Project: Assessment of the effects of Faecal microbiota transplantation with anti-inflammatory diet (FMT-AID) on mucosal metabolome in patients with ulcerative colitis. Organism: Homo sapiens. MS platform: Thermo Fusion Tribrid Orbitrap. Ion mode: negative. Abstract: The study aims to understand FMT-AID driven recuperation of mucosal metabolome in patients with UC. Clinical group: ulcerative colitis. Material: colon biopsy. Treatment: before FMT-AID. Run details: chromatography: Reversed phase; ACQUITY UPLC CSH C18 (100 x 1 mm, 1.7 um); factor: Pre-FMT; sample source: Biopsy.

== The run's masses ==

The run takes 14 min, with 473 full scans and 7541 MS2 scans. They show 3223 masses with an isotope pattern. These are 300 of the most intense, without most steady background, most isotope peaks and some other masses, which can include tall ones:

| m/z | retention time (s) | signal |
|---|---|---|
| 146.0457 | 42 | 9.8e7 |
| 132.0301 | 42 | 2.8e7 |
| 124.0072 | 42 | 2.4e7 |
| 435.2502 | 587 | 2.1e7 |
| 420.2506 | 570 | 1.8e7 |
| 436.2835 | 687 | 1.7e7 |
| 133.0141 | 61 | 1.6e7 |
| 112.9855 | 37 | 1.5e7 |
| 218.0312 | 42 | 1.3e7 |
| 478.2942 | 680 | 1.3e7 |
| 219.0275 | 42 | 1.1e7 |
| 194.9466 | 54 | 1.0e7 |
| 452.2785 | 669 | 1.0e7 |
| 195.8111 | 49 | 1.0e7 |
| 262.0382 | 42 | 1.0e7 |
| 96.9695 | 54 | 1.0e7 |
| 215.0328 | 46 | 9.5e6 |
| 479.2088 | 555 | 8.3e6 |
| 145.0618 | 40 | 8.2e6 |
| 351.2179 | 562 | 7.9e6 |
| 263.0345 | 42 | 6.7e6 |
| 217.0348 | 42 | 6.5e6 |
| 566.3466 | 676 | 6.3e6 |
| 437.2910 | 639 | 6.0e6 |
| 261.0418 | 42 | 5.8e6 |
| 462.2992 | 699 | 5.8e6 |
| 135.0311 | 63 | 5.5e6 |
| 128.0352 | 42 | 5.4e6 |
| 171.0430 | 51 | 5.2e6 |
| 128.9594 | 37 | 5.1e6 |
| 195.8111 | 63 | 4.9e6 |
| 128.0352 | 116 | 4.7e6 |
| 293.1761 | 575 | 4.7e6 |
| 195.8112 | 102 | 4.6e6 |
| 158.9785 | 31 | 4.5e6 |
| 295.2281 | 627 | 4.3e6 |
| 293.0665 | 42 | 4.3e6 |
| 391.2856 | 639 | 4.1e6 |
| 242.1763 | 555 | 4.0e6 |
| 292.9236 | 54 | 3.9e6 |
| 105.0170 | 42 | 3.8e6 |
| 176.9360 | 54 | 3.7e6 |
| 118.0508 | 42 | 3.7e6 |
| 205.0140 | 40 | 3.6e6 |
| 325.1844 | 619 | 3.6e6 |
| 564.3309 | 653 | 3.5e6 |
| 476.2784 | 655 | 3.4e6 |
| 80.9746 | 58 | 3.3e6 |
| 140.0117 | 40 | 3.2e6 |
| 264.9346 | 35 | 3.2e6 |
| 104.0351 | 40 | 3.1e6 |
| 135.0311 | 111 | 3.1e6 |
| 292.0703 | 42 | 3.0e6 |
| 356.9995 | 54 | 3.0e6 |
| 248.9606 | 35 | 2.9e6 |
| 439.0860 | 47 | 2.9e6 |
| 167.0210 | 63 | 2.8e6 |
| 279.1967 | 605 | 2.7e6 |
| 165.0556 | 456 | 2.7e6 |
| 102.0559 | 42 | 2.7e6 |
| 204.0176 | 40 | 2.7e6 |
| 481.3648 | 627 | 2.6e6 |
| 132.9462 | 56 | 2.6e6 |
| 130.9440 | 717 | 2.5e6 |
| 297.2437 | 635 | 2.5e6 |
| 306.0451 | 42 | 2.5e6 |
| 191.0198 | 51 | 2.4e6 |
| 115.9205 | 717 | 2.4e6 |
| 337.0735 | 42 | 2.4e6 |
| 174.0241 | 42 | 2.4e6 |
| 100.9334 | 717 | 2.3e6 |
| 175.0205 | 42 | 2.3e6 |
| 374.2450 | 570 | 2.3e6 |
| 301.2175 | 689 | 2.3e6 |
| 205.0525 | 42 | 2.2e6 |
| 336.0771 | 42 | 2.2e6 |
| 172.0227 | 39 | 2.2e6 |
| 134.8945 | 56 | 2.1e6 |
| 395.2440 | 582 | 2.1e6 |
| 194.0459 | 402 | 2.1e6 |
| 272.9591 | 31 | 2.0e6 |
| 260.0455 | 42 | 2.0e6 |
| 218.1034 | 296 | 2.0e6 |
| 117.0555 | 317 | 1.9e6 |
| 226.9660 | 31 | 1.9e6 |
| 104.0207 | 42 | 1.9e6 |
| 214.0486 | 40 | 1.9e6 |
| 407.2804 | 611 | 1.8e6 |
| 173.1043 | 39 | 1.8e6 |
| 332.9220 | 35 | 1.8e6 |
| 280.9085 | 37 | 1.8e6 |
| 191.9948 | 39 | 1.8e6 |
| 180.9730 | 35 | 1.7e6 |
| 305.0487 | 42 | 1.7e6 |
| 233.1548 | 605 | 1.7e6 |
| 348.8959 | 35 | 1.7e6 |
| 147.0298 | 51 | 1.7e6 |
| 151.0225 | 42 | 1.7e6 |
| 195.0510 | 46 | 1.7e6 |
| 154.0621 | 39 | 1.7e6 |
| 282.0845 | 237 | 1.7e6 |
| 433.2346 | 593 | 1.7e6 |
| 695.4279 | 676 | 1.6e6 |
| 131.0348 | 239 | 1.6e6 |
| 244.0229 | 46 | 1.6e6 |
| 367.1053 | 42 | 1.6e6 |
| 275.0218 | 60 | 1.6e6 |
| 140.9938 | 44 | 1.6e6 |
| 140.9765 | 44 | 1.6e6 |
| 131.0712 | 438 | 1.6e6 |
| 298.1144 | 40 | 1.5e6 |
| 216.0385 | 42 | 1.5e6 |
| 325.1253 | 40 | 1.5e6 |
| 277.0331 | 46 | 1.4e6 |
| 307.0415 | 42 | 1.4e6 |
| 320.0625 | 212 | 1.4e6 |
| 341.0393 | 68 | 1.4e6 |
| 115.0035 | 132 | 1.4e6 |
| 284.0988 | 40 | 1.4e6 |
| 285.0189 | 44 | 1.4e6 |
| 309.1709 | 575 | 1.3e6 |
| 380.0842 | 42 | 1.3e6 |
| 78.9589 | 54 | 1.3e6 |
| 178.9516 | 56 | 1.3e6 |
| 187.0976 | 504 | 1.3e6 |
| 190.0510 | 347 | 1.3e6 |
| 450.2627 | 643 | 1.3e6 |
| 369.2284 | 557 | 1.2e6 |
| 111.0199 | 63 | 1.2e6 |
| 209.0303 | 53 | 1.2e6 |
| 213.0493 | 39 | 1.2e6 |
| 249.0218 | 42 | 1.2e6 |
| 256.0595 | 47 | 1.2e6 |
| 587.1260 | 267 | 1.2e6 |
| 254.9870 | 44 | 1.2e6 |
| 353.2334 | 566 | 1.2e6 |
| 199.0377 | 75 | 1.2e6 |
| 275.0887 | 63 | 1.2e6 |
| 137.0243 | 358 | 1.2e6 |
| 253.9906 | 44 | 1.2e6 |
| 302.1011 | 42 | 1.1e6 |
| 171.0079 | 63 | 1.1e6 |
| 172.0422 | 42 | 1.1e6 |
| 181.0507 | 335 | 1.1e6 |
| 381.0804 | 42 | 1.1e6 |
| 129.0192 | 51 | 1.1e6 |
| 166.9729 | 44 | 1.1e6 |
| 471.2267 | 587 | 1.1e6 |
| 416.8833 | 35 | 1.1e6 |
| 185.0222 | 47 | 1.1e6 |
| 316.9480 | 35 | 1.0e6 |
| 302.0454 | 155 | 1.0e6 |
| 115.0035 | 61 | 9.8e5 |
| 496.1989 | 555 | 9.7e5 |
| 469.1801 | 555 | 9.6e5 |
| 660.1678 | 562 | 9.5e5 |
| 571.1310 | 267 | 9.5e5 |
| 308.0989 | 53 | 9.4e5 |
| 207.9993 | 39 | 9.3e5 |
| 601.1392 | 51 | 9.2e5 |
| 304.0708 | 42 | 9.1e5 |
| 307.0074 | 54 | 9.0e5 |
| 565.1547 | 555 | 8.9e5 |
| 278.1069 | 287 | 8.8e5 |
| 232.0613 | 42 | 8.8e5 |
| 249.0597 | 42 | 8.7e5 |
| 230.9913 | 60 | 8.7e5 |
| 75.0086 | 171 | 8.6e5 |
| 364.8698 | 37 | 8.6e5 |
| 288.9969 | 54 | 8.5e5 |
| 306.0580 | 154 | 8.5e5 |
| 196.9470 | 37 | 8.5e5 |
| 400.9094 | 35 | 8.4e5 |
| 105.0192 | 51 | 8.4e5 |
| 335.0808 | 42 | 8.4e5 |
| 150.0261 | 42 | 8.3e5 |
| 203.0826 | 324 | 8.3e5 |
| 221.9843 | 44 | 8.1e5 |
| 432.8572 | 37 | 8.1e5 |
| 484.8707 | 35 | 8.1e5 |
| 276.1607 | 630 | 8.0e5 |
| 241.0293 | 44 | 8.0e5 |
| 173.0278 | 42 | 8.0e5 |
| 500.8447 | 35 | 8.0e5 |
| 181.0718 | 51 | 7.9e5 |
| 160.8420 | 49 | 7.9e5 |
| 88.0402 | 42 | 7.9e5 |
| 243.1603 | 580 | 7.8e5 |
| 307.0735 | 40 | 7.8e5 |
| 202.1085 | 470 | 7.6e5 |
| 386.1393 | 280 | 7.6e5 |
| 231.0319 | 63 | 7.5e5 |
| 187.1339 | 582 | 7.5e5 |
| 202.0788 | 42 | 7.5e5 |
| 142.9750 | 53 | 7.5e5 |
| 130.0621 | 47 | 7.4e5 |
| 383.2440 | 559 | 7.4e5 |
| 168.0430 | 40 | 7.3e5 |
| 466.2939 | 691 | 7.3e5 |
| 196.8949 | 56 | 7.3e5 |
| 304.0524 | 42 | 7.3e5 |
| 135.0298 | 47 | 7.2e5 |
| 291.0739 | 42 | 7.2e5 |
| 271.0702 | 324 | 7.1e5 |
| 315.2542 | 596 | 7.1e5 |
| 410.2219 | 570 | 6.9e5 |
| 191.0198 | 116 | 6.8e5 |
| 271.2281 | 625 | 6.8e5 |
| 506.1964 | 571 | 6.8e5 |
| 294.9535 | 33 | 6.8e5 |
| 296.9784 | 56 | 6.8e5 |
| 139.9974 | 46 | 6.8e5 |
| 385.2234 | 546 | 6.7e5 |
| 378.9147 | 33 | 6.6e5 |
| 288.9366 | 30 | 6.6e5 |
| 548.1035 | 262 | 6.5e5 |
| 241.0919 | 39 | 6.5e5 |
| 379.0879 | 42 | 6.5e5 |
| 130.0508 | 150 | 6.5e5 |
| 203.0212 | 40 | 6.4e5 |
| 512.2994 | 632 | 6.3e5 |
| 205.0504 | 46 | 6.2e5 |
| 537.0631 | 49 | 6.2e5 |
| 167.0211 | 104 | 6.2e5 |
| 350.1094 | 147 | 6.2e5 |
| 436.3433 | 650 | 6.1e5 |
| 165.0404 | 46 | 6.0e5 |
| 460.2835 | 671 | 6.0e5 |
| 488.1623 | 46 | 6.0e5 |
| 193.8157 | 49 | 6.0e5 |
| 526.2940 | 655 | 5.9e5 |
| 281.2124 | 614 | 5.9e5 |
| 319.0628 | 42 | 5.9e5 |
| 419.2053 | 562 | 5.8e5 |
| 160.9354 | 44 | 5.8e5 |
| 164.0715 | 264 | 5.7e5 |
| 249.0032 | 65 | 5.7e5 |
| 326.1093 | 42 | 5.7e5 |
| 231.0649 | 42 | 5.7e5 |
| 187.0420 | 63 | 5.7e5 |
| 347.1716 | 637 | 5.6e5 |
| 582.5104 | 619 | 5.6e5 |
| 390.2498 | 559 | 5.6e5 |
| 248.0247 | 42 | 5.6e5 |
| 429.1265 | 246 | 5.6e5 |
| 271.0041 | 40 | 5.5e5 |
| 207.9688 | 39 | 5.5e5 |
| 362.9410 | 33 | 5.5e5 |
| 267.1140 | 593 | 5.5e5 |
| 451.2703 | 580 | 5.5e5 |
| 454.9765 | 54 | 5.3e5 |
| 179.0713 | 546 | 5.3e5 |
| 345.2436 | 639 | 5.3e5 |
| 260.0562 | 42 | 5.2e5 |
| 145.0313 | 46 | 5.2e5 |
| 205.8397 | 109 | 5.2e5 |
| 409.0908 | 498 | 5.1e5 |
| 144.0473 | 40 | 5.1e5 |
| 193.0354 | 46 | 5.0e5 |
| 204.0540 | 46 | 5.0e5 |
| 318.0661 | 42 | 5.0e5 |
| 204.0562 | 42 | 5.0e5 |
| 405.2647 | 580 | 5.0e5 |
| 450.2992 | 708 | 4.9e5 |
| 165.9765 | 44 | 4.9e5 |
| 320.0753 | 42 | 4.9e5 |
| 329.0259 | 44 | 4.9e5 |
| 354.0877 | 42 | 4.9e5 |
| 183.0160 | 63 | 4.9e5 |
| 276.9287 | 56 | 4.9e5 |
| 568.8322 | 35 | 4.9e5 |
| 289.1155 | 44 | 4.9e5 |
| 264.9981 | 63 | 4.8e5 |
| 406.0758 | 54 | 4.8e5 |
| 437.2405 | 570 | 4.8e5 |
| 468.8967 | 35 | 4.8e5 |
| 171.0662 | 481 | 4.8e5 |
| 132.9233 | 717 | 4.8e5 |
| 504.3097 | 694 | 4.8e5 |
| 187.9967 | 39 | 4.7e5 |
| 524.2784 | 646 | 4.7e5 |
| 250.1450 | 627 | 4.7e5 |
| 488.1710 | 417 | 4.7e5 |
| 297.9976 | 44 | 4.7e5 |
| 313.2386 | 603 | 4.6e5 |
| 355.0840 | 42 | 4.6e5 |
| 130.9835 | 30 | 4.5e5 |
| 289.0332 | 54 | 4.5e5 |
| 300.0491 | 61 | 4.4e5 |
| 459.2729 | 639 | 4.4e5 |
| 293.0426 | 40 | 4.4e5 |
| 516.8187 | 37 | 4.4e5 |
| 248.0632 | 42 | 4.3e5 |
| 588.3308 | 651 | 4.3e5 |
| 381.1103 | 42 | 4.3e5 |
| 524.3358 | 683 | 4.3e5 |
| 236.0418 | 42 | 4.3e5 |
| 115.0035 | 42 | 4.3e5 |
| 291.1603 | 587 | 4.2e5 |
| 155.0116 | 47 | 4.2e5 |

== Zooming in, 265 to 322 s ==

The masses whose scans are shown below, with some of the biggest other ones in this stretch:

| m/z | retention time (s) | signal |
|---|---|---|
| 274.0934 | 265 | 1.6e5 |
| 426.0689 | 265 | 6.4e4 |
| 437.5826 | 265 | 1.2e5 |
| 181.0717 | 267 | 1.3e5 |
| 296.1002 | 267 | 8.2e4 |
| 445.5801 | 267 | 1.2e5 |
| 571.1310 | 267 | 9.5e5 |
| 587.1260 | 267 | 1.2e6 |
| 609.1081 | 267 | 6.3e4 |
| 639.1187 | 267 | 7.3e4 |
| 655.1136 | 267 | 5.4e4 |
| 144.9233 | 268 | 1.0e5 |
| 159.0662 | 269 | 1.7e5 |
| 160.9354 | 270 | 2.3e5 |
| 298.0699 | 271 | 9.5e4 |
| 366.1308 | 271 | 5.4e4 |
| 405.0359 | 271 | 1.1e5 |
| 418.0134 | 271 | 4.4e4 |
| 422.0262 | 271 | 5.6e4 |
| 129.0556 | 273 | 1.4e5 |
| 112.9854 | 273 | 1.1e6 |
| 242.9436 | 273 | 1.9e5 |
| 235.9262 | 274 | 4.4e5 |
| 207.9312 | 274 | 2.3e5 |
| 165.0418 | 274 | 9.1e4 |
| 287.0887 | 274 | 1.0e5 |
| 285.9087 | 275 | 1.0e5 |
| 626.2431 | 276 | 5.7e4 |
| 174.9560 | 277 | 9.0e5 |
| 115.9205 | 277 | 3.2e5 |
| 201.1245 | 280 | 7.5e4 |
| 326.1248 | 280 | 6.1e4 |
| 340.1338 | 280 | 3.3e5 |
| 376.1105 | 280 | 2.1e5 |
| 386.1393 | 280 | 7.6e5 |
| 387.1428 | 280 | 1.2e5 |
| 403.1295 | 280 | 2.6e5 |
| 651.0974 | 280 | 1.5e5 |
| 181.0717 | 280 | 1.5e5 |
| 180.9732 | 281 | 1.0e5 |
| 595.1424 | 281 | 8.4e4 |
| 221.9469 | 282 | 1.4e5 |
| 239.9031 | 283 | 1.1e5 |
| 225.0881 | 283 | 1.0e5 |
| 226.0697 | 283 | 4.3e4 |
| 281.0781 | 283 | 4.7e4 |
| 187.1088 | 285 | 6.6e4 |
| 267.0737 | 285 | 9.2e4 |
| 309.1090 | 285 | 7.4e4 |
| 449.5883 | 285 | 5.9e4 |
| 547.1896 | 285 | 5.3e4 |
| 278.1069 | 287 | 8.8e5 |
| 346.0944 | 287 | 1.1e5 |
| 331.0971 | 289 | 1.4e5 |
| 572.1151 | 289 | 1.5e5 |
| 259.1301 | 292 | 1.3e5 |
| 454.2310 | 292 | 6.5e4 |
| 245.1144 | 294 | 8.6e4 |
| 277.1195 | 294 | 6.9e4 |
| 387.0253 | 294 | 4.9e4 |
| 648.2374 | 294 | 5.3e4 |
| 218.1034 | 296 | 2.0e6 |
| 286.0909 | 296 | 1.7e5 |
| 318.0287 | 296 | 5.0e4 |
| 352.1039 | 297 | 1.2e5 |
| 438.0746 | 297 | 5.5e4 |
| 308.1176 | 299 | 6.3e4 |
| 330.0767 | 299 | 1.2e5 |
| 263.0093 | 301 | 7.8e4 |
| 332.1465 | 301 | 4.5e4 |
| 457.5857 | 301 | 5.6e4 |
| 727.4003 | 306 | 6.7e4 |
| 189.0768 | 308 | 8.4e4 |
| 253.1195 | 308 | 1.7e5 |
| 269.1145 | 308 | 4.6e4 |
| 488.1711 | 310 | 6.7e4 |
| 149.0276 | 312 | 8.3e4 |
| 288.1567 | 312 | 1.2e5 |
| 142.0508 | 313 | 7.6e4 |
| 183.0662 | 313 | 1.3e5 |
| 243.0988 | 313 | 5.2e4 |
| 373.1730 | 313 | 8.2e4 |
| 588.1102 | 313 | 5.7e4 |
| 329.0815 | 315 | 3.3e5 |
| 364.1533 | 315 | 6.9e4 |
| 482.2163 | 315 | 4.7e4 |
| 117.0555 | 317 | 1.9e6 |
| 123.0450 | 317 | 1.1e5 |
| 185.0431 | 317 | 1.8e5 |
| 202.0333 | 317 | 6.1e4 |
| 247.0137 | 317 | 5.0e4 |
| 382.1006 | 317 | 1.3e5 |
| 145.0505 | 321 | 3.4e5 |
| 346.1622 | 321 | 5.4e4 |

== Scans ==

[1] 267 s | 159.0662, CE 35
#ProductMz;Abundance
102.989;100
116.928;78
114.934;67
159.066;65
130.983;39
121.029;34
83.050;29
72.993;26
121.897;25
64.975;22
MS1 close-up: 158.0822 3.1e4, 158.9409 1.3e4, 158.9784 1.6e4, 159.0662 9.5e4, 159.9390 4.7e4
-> Composition C7H11O4-; not identified further. This scan alone may not settle the call. Much of the strong signal is not assigned to this ion.

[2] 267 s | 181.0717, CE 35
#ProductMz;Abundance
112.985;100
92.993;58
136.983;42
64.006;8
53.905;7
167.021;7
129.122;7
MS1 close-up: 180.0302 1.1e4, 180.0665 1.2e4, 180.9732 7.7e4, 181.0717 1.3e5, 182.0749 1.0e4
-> Tentative composition C6H13O6-. Much of the strong signal is not assigned to this ion.

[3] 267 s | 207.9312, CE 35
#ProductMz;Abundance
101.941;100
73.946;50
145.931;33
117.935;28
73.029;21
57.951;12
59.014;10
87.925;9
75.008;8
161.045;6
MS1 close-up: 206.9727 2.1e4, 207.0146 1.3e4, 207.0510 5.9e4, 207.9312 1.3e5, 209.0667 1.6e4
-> Reads as inorganic or metal-containing ion. Confidence 0.80.

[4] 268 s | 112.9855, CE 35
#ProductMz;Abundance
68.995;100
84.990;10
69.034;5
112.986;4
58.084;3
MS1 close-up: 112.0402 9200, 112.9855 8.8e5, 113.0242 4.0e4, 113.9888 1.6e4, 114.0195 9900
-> [M-H]- of C2HF3O2, probably Trifluoroacetic acid, O=C(O)C(F)(F)F. Confidence 0.81.
Peak assignments:
m/z 112.986 C2F3O2- precursor
m/z 84.990 CF3O-
m/z 68.995 CF3-
Structure candidates for C2HF3O2 [M-H]-, most likely first:
Trifluoroacetic acid, O=C(O)C(F)(F)F: 0.81
other: 0.19

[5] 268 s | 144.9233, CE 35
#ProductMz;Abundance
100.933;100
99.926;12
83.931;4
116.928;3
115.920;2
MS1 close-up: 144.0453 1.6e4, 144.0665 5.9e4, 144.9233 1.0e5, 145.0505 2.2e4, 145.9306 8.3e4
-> Reads as inorganic or metal-containing ion. Confidence 0.80.

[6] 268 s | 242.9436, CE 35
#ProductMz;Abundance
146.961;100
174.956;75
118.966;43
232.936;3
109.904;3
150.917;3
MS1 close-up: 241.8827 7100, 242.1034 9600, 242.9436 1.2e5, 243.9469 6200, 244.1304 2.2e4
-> Reads as inorganic or metal-containing ion. This scan alone may not settle the call. Confidence 0.78.

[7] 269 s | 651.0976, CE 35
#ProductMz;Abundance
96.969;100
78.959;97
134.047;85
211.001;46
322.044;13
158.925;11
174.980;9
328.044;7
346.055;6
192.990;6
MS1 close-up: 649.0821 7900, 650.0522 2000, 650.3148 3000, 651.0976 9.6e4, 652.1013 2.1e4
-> C19H25N8O14P2-; most likely C19H26N8O14P2 as [M-H]-. No structure assigned. Confidence 0.98.
Peak assignments:
m/z 328.044 C10H11N5O6P-
m/z 322.044 C9H13N3O8P-
m/z 211.001 C5H8O7P-
m/z 192.990 C5H6O6P-
m/z 174.980 C5H4O5P-
m/z 134.047 C5H4N5-
m/z 96.969 H2O4P-
m/z 78.959 O3P-
Structure candidates for C19H26N8O14P2 [M-H]-, most likely first:
Nc1ccn(C2OC(COP(=O)(O)OC3C(CO)OC(n4cnc5c(N)ncnc54)C3O)C(OP(=O)(O)O)C2O)c(=O)n1: 0.17
Nc1ccn(C2OC(COP(=O)(O)OC3C(COP(=O)(O)O)OC(n4cnc5c(N)ncnc54)C3O)C(O)C2O)c(=O)n1: 0.06
Nc1ccn(C2OC(CO)C(OP(=O)(O)OCC3OC(n4cnc5c(N)ncnc54)C(O)C3OP(=O)(O)O)C2O)c(=O)n1 (in silico): 0.05
Nc1ccn(C2OC(COP(=O)(O)OC3C(CO)OC(n4cnc5c(N)ncnc54)C3OP(=O)(O)O)C(O)C2O)c(=O)n1: 0.04
other: 0.68

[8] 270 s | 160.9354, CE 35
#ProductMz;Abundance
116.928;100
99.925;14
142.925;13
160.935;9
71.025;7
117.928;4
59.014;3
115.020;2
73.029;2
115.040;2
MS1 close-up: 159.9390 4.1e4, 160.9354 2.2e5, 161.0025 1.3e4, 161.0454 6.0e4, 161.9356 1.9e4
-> Reads as inorganic or metal-containing ion. Confidence 0.80.

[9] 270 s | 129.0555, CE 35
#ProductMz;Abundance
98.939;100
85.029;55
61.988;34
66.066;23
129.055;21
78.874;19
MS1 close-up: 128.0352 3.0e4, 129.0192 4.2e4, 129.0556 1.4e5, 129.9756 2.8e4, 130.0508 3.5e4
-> Composition C6H9O3-; not identified further. This scan alone may not settle the call. Much of the strong signal is not assigned to this ion.

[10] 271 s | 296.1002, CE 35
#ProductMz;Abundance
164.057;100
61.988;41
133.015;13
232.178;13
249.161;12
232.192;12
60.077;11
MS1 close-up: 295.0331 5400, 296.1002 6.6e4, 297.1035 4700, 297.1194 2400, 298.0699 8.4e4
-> Composition C11H14N5O5-; not identified further. Confidence 1.00.
Peak assignments:
m/z 164.057 C6H6N5O-

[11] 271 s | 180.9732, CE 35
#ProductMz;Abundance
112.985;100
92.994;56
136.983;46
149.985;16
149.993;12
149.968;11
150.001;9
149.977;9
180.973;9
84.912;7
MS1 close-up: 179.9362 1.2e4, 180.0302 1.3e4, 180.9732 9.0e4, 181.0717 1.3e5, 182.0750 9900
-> [M-H+HCOONa]- of C2HF3O2, probably Trifluoroacetic acid, O=C(O)C(F)(F)F. This ion alone may not settle the call. Confidence 0.74. The spectrum may be mixed.
Peak assignments:
m/z 180.973 C3HF3NaO4- precursor
m/z 136.983 C2HF3NaO2-
m/z 112.985 C2F3O2-

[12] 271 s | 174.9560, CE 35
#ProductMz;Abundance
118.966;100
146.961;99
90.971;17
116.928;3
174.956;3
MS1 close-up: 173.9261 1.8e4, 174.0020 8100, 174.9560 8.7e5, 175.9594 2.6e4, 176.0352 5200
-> Likely calcium adduct ion: CaC3H3O6-. Confidence 0.89.

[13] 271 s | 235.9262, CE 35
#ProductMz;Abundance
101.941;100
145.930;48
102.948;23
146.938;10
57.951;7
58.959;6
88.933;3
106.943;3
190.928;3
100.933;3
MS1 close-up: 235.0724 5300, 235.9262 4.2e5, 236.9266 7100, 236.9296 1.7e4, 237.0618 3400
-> Reads as inorganic or metal-containing ion. Confidence 0.80.

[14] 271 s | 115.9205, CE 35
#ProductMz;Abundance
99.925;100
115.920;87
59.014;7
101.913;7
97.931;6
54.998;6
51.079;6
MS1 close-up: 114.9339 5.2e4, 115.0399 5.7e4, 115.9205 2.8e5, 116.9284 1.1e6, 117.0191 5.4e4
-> Reads as inorganic or metal-containing ion. Confidence 0.65.

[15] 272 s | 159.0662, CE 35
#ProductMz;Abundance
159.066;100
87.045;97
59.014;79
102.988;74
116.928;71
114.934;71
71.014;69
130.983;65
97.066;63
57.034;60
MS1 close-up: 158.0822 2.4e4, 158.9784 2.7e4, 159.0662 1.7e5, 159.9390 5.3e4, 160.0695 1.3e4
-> Composition C7H11O4-; not identified further. Confidence 0.92.
Peak assignments:
m/z 159.066 C7H11O4- precursor
m/z 97.066 C6H9O-
m/z 87.045 C4H7O2-
m/z 71.014 C3H3O2-
m/z 59.014 C2H3O2-
m/z 57.034 C3H5O-

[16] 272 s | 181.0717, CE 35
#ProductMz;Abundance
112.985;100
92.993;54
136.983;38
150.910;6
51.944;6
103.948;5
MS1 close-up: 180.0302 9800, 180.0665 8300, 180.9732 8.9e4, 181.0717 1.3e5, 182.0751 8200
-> Tentative composition C6H13O6-. Much of the strong signal is not assigned to this ion.

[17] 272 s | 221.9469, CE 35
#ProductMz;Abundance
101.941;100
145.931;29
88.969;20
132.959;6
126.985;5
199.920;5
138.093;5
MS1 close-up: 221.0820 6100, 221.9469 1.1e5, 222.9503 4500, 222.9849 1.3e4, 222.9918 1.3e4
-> Reads as inorganic or metal-containing ion. Confidence 0.80.

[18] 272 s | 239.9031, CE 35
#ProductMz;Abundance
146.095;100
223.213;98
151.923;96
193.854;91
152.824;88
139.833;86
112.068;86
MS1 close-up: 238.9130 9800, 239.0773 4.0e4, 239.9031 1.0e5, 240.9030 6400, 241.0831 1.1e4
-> Tentative composition C6HCl3NO3-. This scan alone may not settle the call. Much of the strong signal is not assigned to this ion.

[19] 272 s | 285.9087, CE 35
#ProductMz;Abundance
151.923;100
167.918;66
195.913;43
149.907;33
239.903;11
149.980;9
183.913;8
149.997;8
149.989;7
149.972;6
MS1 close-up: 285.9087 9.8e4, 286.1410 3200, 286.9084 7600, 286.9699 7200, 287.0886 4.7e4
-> Reads as inorganic or metal-containing ion. Confidence 0.80.

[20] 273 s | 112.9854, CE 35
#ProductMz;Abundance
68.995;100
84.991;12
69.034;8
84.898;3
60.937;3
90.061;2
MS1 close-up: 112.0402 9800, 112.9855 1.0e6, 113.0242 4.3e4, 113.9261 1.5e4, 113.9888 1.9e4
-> [M-H]- of C2HF3O2, probably Trifluoroacetic acid, O=C(O)C(F)(F)F. Confidence 0.81.
Peak assignments:
m/z 84.991 CF3O-
m/z 68.995 CF3-
Structure candidates for C2HF3O2 [M-H]-, most likely first:
Trifluoroacetic acid, O=C(O)C(F)(F)F: 0.81
other: 0.19

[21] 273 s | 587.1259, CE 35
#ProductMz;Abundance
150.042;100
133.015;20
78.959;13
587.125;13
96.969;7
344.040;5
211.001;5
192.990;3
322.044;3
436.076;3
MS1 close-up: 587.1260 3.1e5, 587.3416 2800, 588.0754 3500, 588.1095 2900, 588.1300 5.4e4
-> [M-H]- of C19H25N8O12P; a weak lead is Nc1ccn(C2OC(COP(=O)(O)OC3C(CO)OC(n4cnc5c(=O)[nH]c(N)nc54)C3O)C(O)C2O)c(=O)n1 or something close to it. Confidence 0.52.
Peak assignments:
m/z 587.125 C19H24N8O12P- precursor
m/z 211.001 C5H8O7P-
m/z 150.042 C5H4N5O-
m/z 96.969 H2O4P-
m/z 78.959 O3P-
Structure candidates for C19H25N8O12P [M-H]-, most likely first:
Nc1ccn(C2OC(COP(=O)(O)OC3C(CO)OC(n4cnc5c(=O)[nH]c(N)nc54)C3O)C(O)C2O)c(=O)n1: 0.42
Nc1ccn(C2OC(CO)C(OP(=O)(O)OCC3OC(n4cnc5c(=O)[nH]c(N)nc54)C(O)C3O)C2O)c(=O)n1: 0.24
N=c1ccn(C2OC(CO)C(O)C2OP(=O)(O)OCC2OC(n3cnc4c(O)nc(=N)[nH]c43)C(O)C2O)c(O)n1: 0.08
Nc1ccn(C2OC(COP(=O)(O)OC3C(O)C(CO)OC3n3cnc4c(=O)[nH]c(N)nc43)C(O)C2O)c(=O)n1: 0.04
Nc1ccn(C2OC(COP(=O)(O)OCC3OC(n4cnc5c(=O)[nH]c(N)nc54)C(O)C3O)C(O)C2O)c(=O)n1: 0.04
other: 0.18

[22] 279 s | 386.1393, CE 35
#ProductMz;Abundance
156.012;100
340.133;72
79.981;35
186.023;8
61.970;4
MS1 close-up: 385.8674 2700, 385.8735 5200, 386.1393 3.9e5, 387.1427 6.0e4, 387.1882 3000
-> [M+HCOO]- of Sulpiride (C15H23N3O4S); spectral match. CCN1CCCC1CNC(=O)c1cc(S(N)(=O)=O)ccc1OC.
Peak assignments:
m/z 340.133 C15H22N3O4S-
m/z 186.023 C7H8NO3S-
m/z 156.012 C6H6NO2S-

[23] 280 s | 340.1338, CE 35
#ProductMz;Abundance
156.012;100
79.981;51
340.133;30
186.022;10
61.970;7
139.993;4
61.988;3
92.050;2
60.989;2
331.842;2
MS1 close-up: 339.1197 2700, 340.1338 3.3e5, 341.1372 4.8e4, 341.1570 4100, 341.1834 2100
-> Appears at about the same time as scan 22, and the two masses fit one molecule, C15H23N3O4S, as [M+HCOO]- there and [M-H]- here. [M-H]- of Sulpiride (C15H23N3O4S); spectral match. CCN1CCCC1CNC(=O)c1cc(S(N)(=O)=O)ccc1OC.
Peak assignments:
m/z 340.133 C15H22N3O4S- precursor
m/z 186.022 C7H8NO3S-
m/z 156.012 C6H6NO2S-
m/z 92.050 C6H6N-

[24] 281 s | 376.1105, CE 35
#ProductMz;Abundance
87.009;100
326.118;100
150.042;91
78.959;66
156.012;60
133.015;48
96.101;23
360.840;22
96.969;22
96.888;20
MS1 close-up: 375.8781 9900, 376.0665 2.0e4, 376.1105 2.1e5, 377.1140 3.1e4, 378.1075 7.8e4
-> Elutes with scan 22, and the two masses fit one molecule, C15H23N3O4S, as [M+HCOO]- there and [M+Cl]- here. [M+Cl]- of C15H23N3O4S; best candidate, uncertain: Sulpiride, CCN1CCCC1CNC(=O)c1cc(S(N)(=O)=O)ccc1OC.

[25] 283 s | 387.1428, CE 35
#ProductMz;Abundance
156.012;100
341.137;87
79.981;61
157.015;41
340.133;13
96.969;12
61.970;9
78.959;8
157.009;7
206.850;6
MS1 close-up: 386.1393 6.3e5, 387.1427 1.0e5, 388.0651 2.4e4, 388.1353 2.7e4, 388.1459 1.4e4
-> Composition C16H24N3O6S-; not identified further. The selected precursor is its M+1 isotope peak. Confidence 0.98.

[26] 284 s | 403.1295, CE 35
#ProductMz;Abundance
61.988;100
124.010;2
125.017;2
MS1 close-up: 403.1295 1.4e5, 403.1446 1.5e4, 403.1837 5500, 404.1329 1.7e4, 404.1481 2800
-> Comes out with scan 22, and together they fit one molecule, C15H23N3O4S, as [M+HCOO]- there and [M+NO3]- here. From this scan alone: Candidate ion formulas, none certain: C15H23N4O7S-, score 0.45.

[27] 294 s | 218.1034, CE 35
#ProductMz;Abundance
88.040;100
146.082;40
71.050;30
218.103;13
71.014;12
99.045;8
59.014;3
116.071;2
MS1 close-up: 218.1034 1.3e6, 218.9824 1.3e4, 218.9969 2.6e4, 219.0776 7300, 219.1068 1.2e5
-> Neutral formula C9H17NO5 ([M-H]-); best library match pantothenic acid, SMILES CC(C)(CO)C(O)C(=O)NCCC(=O)O.
Peak assignments:
m/z 218.103 C9H16NO5- precursor
m/z 146.082 C6H12NO3-
m/z 116.071 C5H10NO2-
m/z 99.045 C5H7O2-
m/z 88.040 C3H6NO2-
m/z 71.050 C4H7O-
m/z 71.014 C3H3O2-
m/z 59.014 C2H3O2- acetate or sugar cross-ring ion

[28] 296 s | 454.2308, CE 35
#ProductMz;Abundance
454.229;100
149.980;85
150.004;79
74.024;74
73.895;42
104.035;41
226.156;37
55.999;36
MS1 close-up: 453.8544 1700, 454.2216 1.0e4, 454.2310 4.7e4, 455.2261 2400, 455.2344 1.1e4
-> C20H32N5O7-; most likely C20H33N5O7 as [M-H]-. No structure assigned. This scan alone may not settle the call. Confidence 0.92.
Peak assignments:
m/z 454.229 C20H32N5O7- precursor
m/z 226.156 C11H20N3O2-
m/z 150.004 C3H4NO6-
m/z 104.035 C3H6NO3-
m/z 74.024 C2H4NO2-
Structure candidates for C20H33N5O7 [M-H]-, most likely first:
CC(C)C(NC(=O)C1CCCN1C(=O)CNC(=O)C1CCCN1)C(=O)NC(CO)C(=O)O (in silico): 0.10
CC(C)C(NC(=O)C1CCCN1C(=O)C1CCCN1C(=O)CN)C(=O)NC(CO)C(=O)O (in silico): 0.07
other: 0.83

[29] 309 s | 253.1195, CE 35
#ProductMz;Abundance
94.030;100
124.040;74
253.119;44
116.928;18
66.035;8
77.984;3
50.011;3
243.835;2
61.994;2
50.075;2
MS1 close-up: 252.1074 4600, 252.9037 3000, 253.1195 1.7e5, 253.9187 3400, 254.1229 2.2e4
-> C12H17N2O4-; most likely C12H18N2O4 as [M-H]-. No structure assigned. This scan alone may not settle the call. Confidence 0.93.
Peak assignments:
m/z 253.119 C12H17N2O4- precursor
m/z 124.040 C6H6NO2-
m/z 94.030 C5H4NO-
m/z 66.035 C4H4N-
Structure candidates for C12H18N2O4 [M-H]-, most likely first:
pyrraline, NC(CCCCn1c(C=O)ccc1CO)C(=O)O: 0.21
Pyridosine, Cc1cc(=O)c(O)cn1CCCCC(N)C(=O)O: 0.05
NC(CCCC[n+]1cc([O-])cc(CO)c1)C(=O)O: 0.03
CCCCC(Nn1c(C=O)ccc1CO)C(=O)O: 0.03
other: 0.68

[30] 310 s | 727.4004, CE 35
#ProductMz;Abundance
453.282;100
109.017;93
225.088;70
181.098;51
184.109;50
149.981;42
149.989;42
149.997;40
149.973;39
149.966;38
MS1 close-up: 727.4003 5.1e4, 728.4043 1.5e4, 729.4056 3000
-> C32H55N8O11-; most likely C32H56N8O11 as [M-H]-. No structure assigned. This scan alone may not settle the call. Confidence 0.89.
Peak assignments:
m/z 453.282 C21H37N6O5-
m/z 225.088 C10H13N2O4-
m/z 184.109 C8H14N3O2-
m/z 181.098 C9H13N2O2-
m/z 109.017 C5H3NO2-•

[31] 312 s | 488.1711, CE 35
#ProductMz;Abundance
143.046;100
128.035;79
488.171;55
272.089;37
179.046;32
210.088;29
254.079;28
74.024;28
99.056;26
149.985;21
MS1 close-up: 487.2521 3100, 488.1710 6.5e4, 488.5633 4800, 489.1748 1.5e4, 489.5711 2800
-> C20H30N3O9S-; most likely C20H31N3O9S as [M-H]-. No structure assigned. Confidence 0.90.
Peak assignments:
m/z 488.171 C20H30N3O9S- precursor
m/z 272.089 C10H14N3O6-
m/z 254.079 C12H14O6-•
m/z 210.088 C9H12N3O3-
m/z 179.046 C8H7N2O3-
m/z 149.985 C3H4NO4S-
m/z 143.046 C5H7N2O3-
m/z 128.035 C5H6NO3-
m/z 99.056 C4H7N2O-
m/z 74.024 C2H4NO2-

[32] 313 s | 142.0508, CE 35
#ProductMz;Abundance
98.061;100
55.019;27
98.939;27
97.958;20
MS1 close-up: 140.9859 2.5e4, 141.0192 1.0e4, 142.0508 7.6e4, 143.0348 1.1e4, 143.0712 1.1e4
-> C6H8NO3-; most likely C6H9NO3 as [M-H]-. No structure assigned. Confidence 0.89.
Peak assignments:
m/z 98.061 C5H8NO-
m/z 55.019 C3H3O-

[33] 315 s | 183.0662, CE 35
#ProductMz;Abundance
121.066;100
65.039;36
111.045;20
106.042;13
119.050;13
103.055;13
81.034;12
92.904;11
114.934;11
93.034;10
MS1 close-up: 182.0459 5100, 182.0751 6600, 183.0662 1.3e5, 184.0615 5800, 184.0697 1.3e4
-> C9H11O4-; most likely C9H12O4 as [M-H]-. No structure assigned. Confidence 0.94.
Peak assignments:
m/z 121.066 C8H9O-
m/z 119.050 C8H7O-
m/z 111.045 C6H7O2-
m/z 106.042 C7H6O-•
m/z 103.055 C8H7-
m/z 93.034 C6H5O-
m/z 81.034 C5H5O-
m/z 65.039 C5H5-
Structure candidates for C9H12O4 [M-H]-, most likely first:
3-[(5S,6R)-5,6-dihydroxycyclohexa-1,3-dienyl]propanoic acid, O=C(O)CCC1=CC=CC(O)C1O: 0.26
3-(1-Carboxy-ethyl)-3,5-cyclo-hexadiene-1,2-diol, CC(C(=O)O)C1=CC=CC(O)C1O: 0.03
other: 0.71

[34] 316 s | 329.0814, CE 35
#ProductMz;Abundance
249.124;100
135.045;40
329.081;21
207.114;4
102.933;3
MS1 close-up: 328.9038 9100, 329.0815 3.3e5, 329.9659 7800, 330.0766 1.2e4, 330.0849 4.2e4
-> C13H17N2O6S-; most likely C13H18N2O6S as [M-H]-. No structure assigned. Confidence 0.84.
Peak assignments:
m/z 329.081 C13H17N2O6S- precursor
m/z 249.124 C13H17N2O3-
m/z 207.114 C11H15N2O2-
m/z 135.045 C8H7O2-

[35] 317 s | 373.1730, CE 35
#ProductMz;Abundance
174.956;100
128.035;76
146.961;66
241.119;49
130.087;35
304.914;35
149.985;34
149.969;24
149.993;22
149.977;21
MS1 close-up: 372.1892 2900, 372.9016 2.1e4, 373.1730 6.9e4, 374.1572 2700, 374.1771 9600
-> Composition C15H25N4O7-; not identified further. This scan alone may not settle the call. Much of the strong signal is not assigned to this ion.

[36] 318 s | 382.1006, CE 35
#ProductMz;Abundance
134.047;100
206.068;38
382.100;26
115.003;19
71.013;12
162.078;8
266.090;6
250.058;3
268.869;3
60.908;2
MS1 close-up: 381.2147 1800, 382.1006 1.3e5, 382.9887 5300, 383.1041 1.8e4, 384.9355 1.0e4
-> Neutral formula C14H17N5O8 ([M-H]-); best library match S-N6-succinyladenosine, SMILES OC1C(O)C(CO)OC1n1cnc2c(NC(CC(=O)O)C(=O)O)ncnc21.
Peak assignments:
m/z 382.100 C14H16N5O8- precursor
m/z 250.058 C9H8N5O4-
m/z 206.068 C8H8N5O2-
m/z 162.078 C7H8N5-
m/z 134.047 C5H4N5- deprotonated adenine
m/z 115.003 C4H3O4-
m/z 71.013 C3H3O2-

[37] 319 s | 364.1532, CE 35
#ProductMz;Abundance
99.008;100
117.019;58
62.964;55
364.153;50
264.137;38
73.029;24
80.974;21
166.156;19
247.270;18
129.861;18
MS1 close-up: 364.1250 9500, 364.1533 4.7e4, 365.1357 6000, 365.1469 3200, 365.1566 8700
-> Candidate ion formulas, none certain: C15H27NO7P-, score 0.81. If right, neutral C15H28NO7P, [M-H]-. Assuming C15H27NO7P-: fragment formulas: 264.137 C11H23NO4P-, 117.019 C4H5O4-, 99.008 C4H3O3-, 80.974 H2O3P-, 73.029 C3H5O2-.

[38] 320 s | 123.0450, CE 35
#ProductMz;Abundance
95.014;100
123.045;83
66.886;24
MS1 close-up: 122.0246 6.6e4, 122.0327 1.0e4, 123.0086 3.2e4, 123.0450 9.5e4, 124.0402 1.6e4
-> Composition C7H7O2-; not identified further. This scan alone may not settle the call. Confidence 0.90.
Peak assignments:
m/z 123.045 C7H7O2- precursor
m/z 95.014 C5H3O2-
Structure candidates for C7H8O2 [M-H]-, most likely first:
3-hydroxybenzyl alcohol, OCc1cccc(O)c1: 0.29
other: 0.71

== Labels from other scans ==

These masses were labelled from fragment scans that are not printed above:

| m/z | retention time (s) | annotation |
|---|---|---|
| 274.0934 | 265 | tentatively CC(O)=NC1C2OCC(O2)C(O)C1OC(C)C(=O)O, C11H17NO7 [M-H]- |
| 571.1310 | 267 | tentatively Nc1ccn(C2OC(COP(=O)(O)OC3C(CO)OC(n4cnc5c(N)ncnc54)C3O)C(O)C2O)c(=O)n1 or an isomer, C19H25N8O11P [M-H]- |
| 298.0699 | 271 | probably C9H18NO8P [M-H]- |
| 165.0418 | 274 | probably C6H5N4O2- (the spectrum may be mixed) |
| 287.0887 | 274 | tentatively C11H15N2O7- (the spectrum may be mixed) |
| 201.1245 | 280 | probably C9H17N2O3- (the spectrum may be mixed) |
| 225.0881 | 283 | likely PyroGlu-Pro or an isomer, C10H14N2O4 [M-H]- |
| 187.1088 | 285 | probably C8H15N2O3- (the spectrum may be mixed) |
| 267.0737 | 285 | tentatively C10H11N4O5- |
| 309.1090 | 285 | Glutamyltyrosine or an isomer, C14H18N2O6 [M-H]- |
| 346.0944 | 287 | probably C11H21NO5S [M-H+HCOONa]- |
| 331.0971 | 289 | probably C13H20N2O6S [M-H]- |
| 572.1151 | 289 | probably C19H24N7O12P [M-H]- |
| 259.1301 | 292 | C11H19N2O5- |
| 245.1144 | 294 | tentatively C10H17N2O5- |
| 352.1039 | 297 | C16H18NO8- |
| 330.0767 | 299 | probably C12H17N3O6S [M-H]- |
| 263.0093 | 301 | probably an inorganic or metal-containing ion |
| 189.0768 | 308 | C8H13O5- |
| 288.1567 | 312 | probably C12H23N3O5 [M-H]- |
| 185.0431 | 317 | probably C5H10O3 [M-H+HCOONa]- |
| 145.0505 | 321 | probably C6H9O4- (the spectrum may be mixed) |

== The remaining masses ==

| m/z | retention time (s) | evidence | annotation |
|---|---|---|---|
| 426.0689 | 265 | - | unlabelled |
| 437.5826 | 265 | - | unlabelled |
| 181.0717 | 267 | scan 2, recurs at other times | tentatively C6H13O6- (the spectrum may be mixed) (perhaps background, or a peak's tail) |
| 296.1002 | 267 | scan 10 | C11H14N5O5- |
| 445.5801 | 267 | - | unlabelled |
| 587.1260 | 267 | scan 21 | tentatively Nc1ccn(C2OC(COP(=O)(O)OC3C(CO)OC(n4cnc5c(=O)[nH]c(N)nc54)C3O)C(O)C2O)c(=O)n1 or an isomer, C19H25N8O12P [M-H]- |
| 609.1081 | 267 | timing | probably [M+Na-2H]- of the molecule that gives 587.1260 (C19H25N8O12P) |
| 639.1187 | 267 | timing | probably [M-H+HCOONa]- of the molecule that gives 571.1310 (C19H25N8O11P) |
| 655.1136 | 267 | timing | probably [M-H+HCOONa]- of the molecule that gives 587.1260 (C19H25N8O12P) |
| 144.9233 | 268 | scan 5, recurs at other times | probably an inorganic or metal-containing ion (perhaps background, or a peak's tail) |
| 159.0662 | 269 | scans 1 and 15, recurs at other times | probably C7H11O4- (the spectrum may be mixed) (perhaps background, or a peak's tail) |
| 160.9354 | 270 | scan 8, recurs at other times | probably an inorganic or metal-containing ion (perhaps background, or a peak's tail) |
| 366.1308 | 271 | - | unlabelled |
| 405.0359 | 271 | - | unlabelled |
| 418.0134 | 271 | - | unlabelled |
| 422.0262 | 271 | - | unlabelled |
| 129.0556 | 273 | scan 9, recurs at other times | probably C6H9O3- (the spectrum may be mixed) (perhaps background, or a peak's tail) |
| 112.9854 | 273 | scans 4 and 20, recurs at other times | likely Trifluoroacetic acid, C2HF3O2 [M-H]-, usually a lab contaminant (perhaps background, or a peak's tail) |
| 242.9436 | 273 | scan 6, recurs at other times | probably an inorganic or metal-containing ion (perhaps background, or a peak's tail) |
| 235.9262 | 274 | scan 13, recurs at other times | probably an inorganic or metal-containing ion (perhaps background, or a peak's tail) |
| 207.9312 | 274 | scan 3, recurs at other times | probably an inorganic or metal-containing ion (perhaps background, or a peak's tail) |
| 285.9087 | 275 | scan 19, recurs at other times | probably an inorganic or metal-containing ion (perhaps background, or a peak's tail) |
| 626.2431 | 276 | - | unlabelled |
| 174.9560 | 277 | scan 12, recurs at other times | probably a calcium adduct ion (perhaps background, or a peak's tail) |
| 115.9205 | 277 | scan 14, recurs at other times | probably an inorganic or metal-containing ion (perhaps background, or a peak's tail) |
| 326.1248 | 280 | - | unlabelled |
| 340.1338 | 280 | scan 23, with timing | probably [M-H]- of the molecule that gives 386.1393 (putatively Sulpiride) |
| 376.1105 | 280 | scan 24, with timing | probably [M+Cl]- of the molecule that gives 386.1393 (putatively Sulpiride) |
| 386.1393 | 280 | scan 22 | putatively Sulpiride, C15H23N3O4S [M+HCOO]- |
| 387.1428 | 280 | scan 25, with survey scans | probably an isotope peak of 386.1393 |
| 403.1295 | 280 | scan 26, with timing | probably [M+NO3]- of the molecule that gives 386.1393 (putatively Sulpiride) |
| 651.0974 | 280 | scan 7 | probably C19H26N8O14P2 [M-H]- |
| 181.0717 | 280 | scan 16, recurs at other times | tentatively C6H13O6- (the spectrum may be mixed) (perhaps background, or a peak's tail) |
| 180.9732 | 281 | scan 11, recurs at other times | likely Trifluoroacetic acid, C2HF3O2 [M-H+HCOONa]- (the spectrum may be mixed), usually a lab contaminant (perhaps background, or a peak's tail) |
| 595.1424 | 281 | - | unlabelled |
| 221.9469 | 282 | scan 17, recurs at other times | probably an inorganic or metal-containing ion (perhaps background, or a peak's tail) |
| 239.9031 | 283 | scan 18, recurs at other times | tentatively C6HCl3NO3- (the spectrum may be mixed) (perhaps background, or a peak's tail) |
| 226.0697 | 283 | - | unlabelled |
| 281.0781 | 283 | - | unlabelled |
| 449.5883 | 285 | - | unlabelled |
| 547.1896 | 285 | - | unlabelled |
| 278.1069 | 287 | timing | probably [M-H]- of the molecule that gives 346.0944 (C11H21NO5S) |
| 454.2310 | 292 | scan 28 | probably C20H33N5O7 [M-H]- |
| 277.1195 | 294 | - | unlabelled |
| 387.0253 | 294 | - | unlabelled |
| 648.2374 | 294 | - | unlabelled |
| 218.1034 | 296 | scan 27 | putatively pantothenic acid, C9H17NO5 [M-H]- |
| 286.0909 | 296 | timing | probably [M-H+HCOONa]- of the molecule that gives 218.1034 (putatively pantothenic acid) |
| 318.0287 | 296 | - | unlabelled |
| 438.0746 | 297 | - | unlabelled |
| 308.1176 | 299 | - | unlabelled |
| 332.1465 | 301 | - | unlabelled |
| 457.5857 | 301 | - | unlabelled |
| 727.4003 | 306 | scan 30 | probably C32H56N8O11 [M-H]- |
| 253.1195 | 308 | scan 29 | probably C12H18N2O4 [M-H]- |
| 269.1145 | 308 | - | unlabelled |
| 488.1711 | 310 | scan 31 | probably C20H31N3O9S [M-H]- |
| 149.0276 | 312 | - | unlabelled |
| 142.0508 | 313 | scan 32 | probably C6H9NO3 [M-H]- |
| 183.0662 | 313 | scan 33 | probably C9H12O4 [M-H]- |
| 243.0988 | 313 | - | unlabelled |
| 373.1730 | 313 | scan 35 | probably C15H25N4O7- (the spectrum may be mixed) |
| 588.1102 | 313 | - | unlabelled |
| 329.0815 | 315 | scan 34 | probably C13H18N2O6S [M-H]- |
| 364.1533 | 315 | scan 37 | unlabelled |
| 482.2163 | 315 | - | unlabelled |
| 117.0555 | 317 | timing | probably [M-H]- of the molecule that gives 185.0431 (C5H10O3) |
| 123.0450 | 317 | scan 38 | probably C7H7O2- |
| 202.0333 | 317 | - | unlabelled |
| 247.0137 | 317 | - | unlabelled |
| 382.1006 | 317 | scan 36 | putatively S-N6-succinyladenosine, C14H17N5O8 [M-H]- |
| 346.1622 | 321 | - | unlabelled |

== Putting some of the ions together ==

- At 267 s, 3 masses probably come from one molecule, tentatively Nc1ccn(C2OC(COP(=O)(O)OC3C(CO)OC(n4cnc5c(=O)[nH]c(N)nc54)C3O)C(O)C2O)c(=O)n1 or an isomer (C19H25N8O12P): 587.1260 [M-H]-, 609.1081 [M+Na-2H]- and 655.1136 [M-H+HCOONa]-.
- At 267 s, 2 masses probably come from one molecule, tentatively Nc1ccn(C2OC(COP(=O)(O)OC3C(CO)OC(n4cnc5c(N)ncnc54)C3O)C(O)C2O)c(=O)n1 or an isomer (C19H25N8O11P): 571.1310 [M-H]- and 639.1187 [M-H+HCOONa]-.
- At 280 s, 4 masses probably come from one molecule, putatively Sulpiride (C15H23N3O4S): 386.1393 [M+HCOO]-, 340.1338 [M-H]-, 376.1105 [M+Cl]- and 403.1295 [M+NO3]-.
- At 287 s, 2 masses probably come from one molecule, C11H21NO5S: 346.0944 [M-H+HCOONa]- and 278.1069 [M-H]-.
- At 296 s, 2 masses probably come from one molecule, putatively pantothenic acid (C9H17NO5): 218.1034 [M-H]- and 286.0909 [M-H+HCOONa]-.
- At 317 s, 2 masses probably come from one molecule, C5H10O3: 185.0431 [M-H+HCOONa]- and 117.0555 [M-H]-.